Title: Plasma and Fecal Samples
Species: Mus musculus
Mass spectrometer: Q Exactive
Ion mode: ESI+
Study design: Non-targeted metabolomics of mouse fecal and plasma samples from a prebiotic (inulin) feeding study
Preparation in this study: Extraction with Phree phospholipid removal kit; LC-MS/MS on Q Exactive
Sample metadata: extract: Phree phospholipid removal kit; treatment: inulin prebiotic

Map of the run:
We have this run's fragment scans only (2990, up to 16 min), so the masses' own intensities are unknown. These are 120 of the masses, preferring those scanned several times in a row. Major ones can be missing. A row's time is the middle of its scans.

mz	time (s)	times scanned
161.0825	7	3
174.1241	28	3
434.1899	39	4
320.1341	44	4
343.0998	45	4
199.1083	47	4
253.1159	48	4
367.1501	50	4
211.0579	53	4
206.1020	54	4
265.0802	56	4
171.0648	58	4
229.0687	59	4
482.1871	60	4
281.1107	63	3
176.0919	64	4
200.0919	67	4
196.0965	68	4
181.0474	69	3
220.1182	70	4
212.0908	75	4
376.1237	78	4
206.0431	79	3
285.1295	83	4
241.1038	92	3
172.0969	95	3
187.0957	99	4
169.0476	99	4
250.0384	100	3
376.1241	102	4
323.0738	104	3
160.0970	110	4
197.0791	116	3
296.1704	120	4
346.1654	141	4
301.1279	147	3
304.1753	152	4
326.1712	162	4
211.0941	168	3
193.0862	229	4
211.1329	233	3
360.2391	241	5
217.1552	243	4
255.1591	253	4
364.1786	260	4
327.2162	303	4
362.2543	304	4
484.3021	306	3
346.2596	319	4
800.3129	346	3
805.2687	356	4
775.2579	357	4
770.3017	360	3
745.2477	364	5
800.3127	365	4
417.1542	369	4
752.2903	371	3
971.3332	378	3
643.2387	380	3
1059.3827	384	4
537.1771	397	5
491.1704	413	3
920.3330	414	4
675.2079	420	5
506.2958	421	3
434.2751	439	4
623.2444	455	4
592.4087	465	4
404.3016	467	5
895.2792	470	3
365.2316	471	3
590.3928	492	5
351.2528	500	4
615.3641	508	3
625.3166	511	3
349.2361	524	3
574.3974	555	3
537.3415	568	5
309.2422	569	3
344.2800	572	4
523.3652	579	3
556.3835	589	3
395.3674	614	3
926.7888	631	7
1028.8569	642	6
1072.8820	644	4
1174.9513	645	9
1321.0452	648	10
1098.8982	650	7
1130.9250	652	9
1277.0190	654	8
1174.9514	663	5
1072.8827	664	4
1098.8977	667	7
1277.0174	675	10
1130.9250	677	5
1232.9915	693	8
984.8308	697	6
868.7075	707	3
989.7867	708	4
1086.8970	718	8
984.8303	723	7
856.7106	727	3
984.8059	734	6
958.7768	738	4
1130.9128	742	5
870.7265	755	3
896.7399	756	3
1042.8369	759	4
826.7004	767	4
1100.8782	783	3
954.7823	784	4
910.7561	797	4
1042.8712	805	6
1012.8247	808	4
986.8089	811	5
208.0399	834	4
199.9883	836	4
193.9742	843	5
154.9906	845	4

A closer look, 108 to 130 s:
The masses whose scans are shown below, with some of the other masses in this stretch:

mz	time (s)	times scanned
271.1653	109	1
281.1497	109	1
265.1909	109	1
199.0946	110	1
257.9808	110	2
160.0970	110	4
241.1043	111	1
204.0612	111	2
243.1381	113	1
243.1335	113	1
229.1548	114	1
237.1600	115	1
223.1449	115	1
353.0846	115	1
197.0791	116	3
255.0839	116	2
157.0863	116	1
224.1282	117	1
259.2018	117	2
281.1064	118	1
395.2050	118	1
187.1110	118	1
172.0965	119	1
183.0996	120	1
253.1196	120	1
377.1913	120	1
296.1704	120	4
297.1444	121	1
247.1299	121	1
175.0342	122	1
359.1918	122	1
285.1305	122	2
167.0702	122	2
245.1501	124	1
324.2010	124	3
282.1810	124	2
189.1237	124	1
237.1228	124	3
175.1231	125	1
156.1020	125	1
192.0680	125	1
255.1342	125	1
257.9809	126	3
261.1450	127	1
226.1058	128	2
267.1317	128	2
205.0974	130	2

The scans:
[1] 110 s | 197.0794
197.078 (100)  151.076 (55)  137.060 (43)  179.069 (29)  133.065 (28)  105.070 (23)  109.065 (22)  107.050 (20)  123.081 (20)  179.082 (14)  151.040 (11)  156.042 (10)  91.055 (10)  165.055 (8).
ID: Best ion formula, uncertain: C8H14NaO4+. This spectrum alone may not be enough to confirm it.
Peak assignments: m/z 197.078 C8H14NaO4+ precursor; m/z 179.069 C8H12NaO3+; m/z 137.060 C8H9O2+; m/z 123.081 C8H11O+; m/z 109.065 C7H9O+; m/z 107.050 C7H7O+; m/z 105.070 C8H9+; m/z 91.055 C7H7+

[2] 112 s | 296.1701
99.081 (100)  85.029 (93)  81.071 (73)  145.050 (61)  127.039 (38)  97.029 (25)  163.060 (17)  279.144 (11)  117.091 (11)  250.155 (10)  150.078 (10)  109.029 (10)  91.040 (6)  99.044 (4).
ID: Likely formula C12H22O7 ([M+NH4]+, ion C12H26NO7+). Class: Organooxygen compounds.
Ranked candidates for C12H22O7 [M+NH4]+: OCC1OC(OC2CCCCC2O)C(O)C(O)C1O (in silico) 14%; OCC1OC(OC2CCC(O)CC2)C(O)C(O)C1O 10%; something else 76%
Peak assignments: m/z 279.144 C12H23O7+; m/z 163.060 C6H11O5+; m/z 145.050 C6H9O4+; m/z 127.039 C6H7O3+; m/z 117.091 C6H13O2+; m/z 109.029 C6H5O2+; m/z 99.081 C6H11O+; m/z 99.044 C5H7O2+; m/z 97.029 C5H5O2+; m/z 91.040 C3H7O3+; m/z 85.029 C4H5O2+; m/z 81.071 C6H9+

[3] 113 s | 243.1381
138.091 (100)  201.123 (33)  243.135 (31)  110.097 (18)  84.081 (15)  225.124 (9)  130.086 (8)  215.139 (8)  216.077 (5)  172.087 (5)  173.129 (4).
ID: Small ions: 110.097 C7H12N+, 84.081 C5H10N+. Possible markers: 84.081 (lysine or pipecolate immonium). No formula scored well. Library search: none.

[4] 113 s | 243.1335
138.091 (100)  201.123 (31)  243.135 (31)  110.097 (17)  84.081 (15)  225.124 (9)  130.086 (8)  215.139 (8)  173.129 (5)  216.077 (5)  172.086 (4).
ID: Ion formula C11H19N2O4+; adduct and structure open. Class: Carboxylic acids and derivatives.
Ranked candidates: Naepl, CC(=O)NC(CCCCNC=CC=O)C(=O)O as [M+H]+ 28%; CC(=O)NC(CCCCNC(C)C(=O)O)C(=O)O as [M+H-H2O]+ 22%; something else 50%
Peak assignments: m/z 243.135 C11H19N2O4+ precursor; m/z 225.124 C11H17N2O3+; m/z 215.139 C10H19N2O3+; m/z 201.123 C9H17N2O3+; m/z 173.129 C8H17N2O2+; m/z 138.091 C8H12NO+; m/z 130.086 C6H12NO2+; m/z 110.097 C7H12N+; m/z 84.081 C5H10N+

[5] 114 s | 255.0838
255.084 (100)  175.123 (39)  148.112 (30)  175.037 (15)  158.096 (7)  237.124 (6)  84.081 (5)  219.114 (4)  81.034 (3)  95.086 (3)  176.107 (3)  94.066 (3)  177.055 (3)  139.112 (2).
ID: Small ions: 95.086 C7H11+, 94.066 C6H8N+, 81.034 C5H5O+. No formula scored well. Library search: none.

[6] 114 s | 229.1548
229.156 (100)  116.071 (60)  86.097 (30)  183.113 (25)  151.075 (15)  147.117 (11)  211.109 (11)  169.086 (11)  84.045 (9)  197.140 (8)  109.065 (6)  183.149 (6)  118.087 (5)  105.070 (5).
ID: Likely formula C11H20N2O3 ([M+H]+, ion C11H21N2O3+). Class: Carboxylic acids and derivatives.
Ranked candidates for C11H20N2O3 [M+H]+: Leucylproline, CC(C)CC(N)C(=O)N1CCCC1C(=O)O 7%; H-Ile-Pro-OH, CCC(C)C(N)C(=O)N1CCCC1C(=O)O 3%; something else 90%
Peak assignments: m/z 229.156 C11H21N2O3+ precursor; m/z 183.149 C10H19N2O+; m/z 183.113 C9H15N2O2+; m/z 169.086 C9H13O3+; m/z 151.075 C9H11O2+; m/z 118.087 C5H12NO2+; m/z 116.071 C5H10NO2+; m/z 109.065 C7H9O+; m/z 105.070 C8H9+; m/z 86.097 C5H12N+; m/z 84.045 C4H6NO+

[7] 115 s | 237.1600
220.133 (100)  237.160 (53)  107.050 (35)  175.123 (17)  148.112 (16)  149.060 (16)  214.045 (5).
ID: Likely formula C13H20N2O2 ([M+H]+, ion C13H21N2O2+).
Ranked candidates for C13H20N2O2 [M+H]+: N-(4-aminobutyl)-3-(2-hydroxyphenyl)propanamide, NCCCCNC(=O)CCc1ccccc1O 41%; N-(4-aminobutyl)-3-(4-hydroxyphenyl)propanimidic acid, NCCCCNC(=O)CCc1ccc(O)cc1 22%; something else 37%
Peak assignments: m/z 237.160 C13H21N2O2+ precursor; m/z 220.133 C13H18NO2+; m/z 175.123 C11H15N2+; m/z 149.060 C9H9O2+; m/z 148.112 C10H14N+; m/z 107.050 C7H7O+

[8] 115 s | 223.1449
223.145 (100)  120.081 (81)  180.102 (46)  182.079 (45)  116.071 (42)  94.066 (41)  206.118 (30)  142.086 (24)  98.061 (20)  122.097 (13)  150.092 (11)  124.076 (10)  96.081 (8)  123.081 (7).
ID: Ion formula C12H19N2O2+; adduct and structure open.
Peak assignments: m/z 223.145 C12H19N2O2+ precursor; m/z 206.118 C12H16NO2+; m/z 180.102 C10H14NO2+; m/z 150.092 C9H12NO+; m/z 142.086 C7H12NO2+; m/z 124.076 C7H10NO+; m/z 123.081 C8H11O+; m/z 122.097 C8H12N+; m/z 120.081 C8H10N+; m/z 116.071 C5H10NO2+; m/z 98.061 C5H8NO+; m/z 96.081 C6H10N+; m/z 94.066 C6H8N+

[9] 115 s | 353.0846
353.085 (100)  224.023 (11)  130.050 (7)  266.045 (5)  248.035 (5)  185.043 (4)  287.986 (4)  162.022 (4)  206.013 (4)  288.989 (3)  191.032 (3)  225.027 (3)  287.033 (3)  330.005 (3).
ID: Neutral losses: C6H10O5 to 191.032. Small ions: 130.050 C5H8NO3+. No formula scored well. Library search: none.

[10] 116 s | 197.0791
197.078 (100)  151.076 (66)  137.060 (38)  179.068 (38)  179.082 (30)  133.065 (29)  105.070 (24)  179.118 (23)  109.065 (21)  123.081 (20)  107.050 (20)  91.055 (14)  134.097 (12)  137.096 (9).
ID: Best ion formula, uncertain: C8H14NaO4+. This spectrum alone may not be enough to confirm it.

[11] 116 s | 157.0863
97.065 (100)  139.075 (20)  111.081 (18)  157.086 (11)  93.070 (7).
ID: Ion formula C8H13O3+; adduct and structure open.
Peak assignments: m/z 157.086 C8H13O3+ precursor; m/z 139.075 C8H11O2+; m/z 111.081 C7H11O+; m/z 97.065 C6H9O+; m/z 93.070 C7H9+

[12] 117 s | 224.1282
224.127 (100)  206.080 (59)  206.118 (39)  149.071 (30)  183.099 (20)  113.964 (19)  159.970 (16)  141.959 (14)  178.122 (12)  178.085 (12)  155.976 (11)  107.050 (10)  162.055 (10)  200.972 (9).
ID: Neutral losses: H2O to 206.118. Small ions: 107.050 C7H7O+. No formula scored well. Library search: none.

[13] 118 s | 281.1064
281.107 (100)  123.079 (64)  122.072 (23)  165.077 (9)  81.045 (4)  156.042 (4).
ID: Tentatively Cc1ncc(Cn2c(C)c(CCO)sc2=O)c(N)n1 (C12H16N4O2S, [M+H]+).
Ranked candidates for C12H16N4O2S [M+H]+: Cc1ncc(Cn2c(C)c(CCO)sc2=O)c(N)n1 64%; something else 36%
Peak assignments: m/z 281.107 C12H17N4O2S+ precursor; m/z 165.077 C7H9N4O+; m/z 123.079 C6H9N3+•; m/z 122.072 C6H8N3+; m/z 81.045 C4H5N2+

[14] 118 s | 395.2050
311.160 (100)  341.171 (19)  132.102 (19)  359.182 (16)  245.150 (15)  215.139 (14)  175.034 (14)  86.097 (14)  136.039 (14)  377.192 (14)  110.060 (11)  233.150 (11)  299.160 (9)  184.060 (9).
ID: Small ions: 132.102 C6H14NO2+, 110.060 C6H8NO+, 86.097 C5H12N+. No formula scored well. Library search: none.

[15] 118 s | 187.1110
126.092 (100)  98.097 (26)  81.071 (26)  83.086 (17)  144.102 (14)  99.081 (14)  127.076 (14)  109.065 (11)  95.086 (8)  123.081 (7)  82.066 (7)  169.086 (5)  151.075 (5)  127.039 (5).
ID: Neutral losses: C6H6 to 109.065. Small ions: 123.081 C8H11O+, 109.065 C7H9O+, 99.081 C6H11O+, 95.086 C7H11+, 83.086 C6H11+, 81.071 C6H9+. No formula scored well. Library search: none.

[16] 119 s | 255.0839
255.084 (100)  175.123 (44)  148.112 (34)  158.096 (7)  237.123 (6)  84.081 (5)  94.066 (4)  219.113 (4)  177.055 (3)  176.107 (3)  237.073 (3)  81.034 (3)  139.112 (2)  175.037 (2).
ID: Small ions: 94.066 C6H8N+, 84.081 C5H10N+, 81.034 C5H5O+. No formula scored well. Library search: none.

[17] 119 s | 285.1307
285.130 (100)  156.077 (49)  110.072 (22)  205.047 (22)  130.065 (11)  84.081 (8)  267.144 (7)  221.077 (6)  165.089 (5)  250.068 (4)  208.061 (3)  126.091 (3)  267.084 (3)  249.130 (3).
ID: Best ion formula, uncertain: C10H17N6O4+.
Peak assignments: m/z 285.130 C10H17N6O4+ precursor; m/z 205.047 C7H5N6O2+; m/z 165.089 C6H9N6+; m/z 156.077 C6H10N3O2+; m/z 126.091 C7H12NO+; m/z 110.072 C5H8N3+; m/z 84.081 C5H10N+

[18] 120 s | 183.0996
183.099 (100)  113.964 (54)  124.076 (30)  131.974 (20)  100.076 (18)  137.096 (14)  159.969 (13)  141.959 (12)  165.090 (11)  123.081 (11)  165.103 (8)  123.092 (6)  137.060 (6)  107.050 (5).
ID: Best ion formula, uncertain: C6H11N6O+.

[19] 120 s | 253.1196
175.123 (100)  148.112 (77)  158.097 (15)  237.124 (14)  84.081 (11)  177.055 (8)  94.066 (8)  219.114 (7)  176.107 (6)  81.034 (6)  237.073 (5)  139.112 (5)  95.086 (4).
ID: Best ion formula, uncertain: C12H17N2O4+.
Peak assignments: m/z 177.055 C10H9O3+; m/z 176.107 C11H14NO+; m/z 175.123 C11H15N2+; m/z 158.097 C11H12N+; m/z 148.112 C10H14N+; m/z 139.112 C9H15O+; m/z 95.086 C7H11+; m/z 94.066 C6H8N+; m/z 84.081 C5H10N+; m/z 81.034 C5H5O+

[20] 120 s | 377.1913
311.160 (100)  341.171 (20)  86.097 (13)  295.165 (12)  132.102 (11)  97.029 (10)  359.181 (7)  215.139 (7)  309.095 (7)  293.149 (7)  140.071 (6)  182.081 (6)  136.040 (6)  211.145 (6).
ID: Best ion formula, uncertain: C16H29N2O8+. Class: Carboxylic acids and derivatives.
Peak assignments: m/z 359.181 C16H27N2O7+; m/z 341.171 C16H25N2O6+; m/z 311.160 C15H23N2O5+; m/z 295.165 C15H23N2O4+; m/z 215.139 C10H19N2O3+; m/z 211.145 C11H19N2O2+; m/z 182.081 C9H12NO3+; m/z 140.071 C7H10NO2+; m/z 136.040 C7H6NO2+; m/z 132.102 C6H14NO2+; m/z 97.029 C5H5O2+; m/z 86.097 C5H12N+

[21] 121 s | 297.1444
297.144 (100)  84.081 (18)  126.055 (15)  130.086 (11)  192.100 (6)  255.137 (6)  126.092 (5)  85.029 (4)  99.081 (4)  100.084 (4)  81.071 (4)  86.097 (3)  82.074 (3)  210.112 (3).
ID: Likely formula C14H20N2O5 ([M+H]+, ion C14H21N2O5+). Class: Carboxylic acids and derivatives.
Ranked candidates for C14H20N2O5 [M+H]+: CC(=O)NC(CCCCn1cc(O)c(=O)cc1C)C(=O)O (in silico) 11%; CC(=O)NC(CCCCn1ccc(=O)c(O)c1C)C(=O)O (in silico) 7%; something else 82%
Peak assignments: m/z 297.144 C14H21N2O5+ precursor; m/z 130.086 C6H12NO2+; m/z 126.092 C7H12NO+; m/z 126.055 C6H8NO2+; m/z 99.081 C6H11O+; m/z 86.097 C5H12N+; m/z 85.029 C4H5O2+; m/z 84.081 C5H10N+; m/z 81.071 C6H9+

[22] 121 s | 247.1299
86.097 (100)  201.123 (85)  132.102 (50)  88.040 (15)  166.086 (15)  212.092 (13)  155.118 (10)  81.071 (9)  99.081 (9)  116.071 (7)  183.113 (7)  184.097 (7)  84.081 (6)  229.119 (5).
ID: Likely formula C10H18N2O5 ([M+H]+, ion C10H19N2O5+).
Ranked candidates for C10H18N2O5 [M+H]+: beta-Aspartylleucine, CC(C)CC(NC(=O)CC(N)C(=O)O)C(=O)O 24%; Asp-Ile, CCC(C)C(NC(=O)C(N)CC(=O)O)C(=O)O 3%; something else 73%
Peak assignments: m/z 229.119 C10H17N2O4+; m/z 212.092 C10H14NO4+; m/z 201.123 C9H17N2O3+; m/z 184.097 C9H14NO3+; m/z 183.113 C9H15N2O2+; m/z 166.086 C9H12NO2+; m/z 155.118 C8H15N2O+; m/z 132.102 C6H14NO2+; m/z 116.071 C5H10NO2+; m/z 99.081 C6H11O+; m/z 88.040 C3H6NO2+; m/z 86.097 C5H12N+; m/z 84.081 C5H10N+; m/z 81.071 C6H9+

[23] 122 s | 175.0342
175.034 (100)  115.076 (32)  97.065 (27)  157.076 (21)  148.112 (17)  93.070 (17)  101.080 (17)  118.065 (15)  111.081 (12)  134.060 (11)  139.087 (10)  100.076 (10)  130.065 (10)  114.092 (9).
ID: No formula scored well. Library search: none.

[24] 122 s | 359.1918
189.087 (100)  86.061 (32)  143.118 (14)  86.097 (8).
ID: Likely formula C15H26N4O6 ([M+H]+, ion C15H27N4O6+). Class: Carboxylic acids and derivatives.
Ranked candidates for C15H26N4O6 [M+H]+: CC(C)CC(NC(=O)CN)C(=O)N1CC(O)CC1C(=O)NCC(=O)O (in silico) 10%; CCC(C)C(NC(=O)CN)C(=O)N1CC(O)CC1C(=O)NCC(=O)O (in silico) 4%; something else 86%
Peak assignments: m/z 189.087 C7H13N2O4+; m/z 143.118 C7H15N2O+; m/z 86.097 C5H12N+; m/z 86.061 C4H8NO+

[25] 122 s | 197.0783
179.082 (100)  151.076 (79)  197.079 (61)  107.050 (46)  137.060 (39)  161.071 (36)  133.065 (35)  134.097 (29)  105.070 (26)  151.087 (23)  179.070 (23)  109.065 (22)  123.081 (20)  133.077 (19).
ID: Best ion formula, uncertain: C8H14NaO4+. This spectrum alone may not be enough to confirm it.

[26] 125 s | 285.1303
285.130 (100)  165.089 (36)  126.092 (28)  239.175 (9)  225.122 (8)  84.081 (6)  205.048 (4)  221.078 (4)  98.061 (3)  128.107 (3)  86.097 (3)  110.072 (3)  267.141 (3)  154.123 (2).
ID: Small ions: 110.072 C5H8N3+, 84.081 C5H10N+. Possible markers: 84.081 (lysine or pipecolate immonium). Ranked ion formulas (unconfirmed): C10H17N6O4+, score 0.49. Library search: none.

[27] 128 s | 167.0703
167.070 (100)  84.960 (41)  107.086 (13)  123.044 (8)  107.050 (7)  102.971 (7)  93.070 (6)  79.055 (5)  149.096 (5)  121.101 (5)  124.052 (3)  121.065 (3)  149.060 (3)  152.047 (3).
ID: Ion formula C9H11O3+; adduct and structure open.

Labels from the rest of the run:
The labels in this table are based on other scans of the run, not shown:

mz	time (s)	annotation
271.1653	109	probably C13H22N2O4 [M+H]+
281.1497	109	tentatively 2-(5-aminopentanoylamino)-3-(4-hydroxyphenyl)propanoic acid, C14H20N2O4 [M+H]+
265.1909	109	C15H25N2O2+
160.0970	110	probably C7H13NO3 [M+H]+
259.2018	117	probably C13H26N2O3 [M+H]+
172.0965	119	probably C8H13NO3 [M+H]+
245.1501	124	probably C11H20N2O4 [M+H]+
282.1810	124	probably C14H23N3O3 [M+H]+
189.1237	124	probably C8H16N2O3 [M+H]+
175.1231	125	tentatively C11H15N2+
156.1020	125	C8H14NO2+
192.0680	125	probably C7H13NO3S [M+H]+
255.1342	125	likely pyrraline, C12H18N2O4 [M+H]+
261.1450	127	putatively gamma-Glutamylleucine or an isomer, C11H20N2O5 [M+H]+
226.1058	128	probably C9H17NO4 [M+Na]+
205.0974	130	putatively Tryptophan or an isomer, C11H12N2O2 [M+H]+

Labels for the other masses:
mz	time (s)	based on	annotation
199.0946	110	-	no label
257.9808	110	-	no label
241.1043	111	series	probably a PEG-type polymer or detergent, in a series with steps of C2H4O
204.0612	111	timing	probably [M+2Na-H]+ of the molecule that gives 160.0970 (C7H13NO3)
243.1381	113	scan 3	no label
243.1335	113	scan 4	C11H19N2O4+
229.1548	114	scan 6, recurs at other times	probably C11H20N2O3 [M+H]+ (perhaps background, or a peak's tail)
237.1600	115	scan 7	probably C13H20N2O2 [M+H]+
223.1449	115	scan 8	C12H19N2O2+
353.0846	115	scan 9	no label
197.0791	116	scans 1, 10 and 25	tentatively C8H14NaO4+, in a PEG-type series, so probably a contaminant
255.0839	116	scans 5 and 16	no label
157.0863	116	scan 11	C8H13O3+
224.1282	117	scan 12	no label
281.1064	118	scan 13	tentatively Cc1ncc(Cn2c(C)c(CCO)sc2=O)c(N)n1, C12H16N4O2S [M+H]+
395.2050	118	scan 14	no label
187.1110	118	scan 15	no label
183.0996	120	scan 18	tentatively C6H11N6O+
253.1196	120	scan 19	tentatively C12H17N2O4+
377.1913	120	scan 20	tentatively C16H29N2O8+
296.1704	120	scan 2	probably C12H22O7 [M+NH4]+
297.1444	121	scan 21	probably C14H20N2O5 [M+H]+
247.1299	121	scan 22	probably C10H18N2O5 [M+H]+
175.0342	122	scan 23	no label
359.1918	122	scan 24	probably C15H26N4O6 [M+H]+
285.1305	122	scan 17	tentatively C10H17N6O4+
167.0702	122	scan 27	probably C9H11O3+
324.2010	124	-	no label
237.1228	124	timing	probably [M+H-H2O]+ of the molecule that gives 255.1342 (likely pyrraline)
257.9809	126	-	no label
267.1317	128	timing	probably [M+Na]+ of the molecule that gives 245.1501 (C11H20N2O4)

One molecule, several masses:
- At 110 s, 2 masses probably come from one molecule, C7H13NO3: 160.0970 [M+H]+ and 204.0612 [M+2Na-H]+.
- At 124 s, 2 masses probably come from one molecule, C11H20N2O4: 245.1501 [M+H]+ and 267.1317 [M+Na]+.
- At 125 s, 2 masses probably come from one molecule, likely pyrraline (C12H18N2O4): 255.1342 [M+H]+ and 237.1228 [M+H-H2O]+.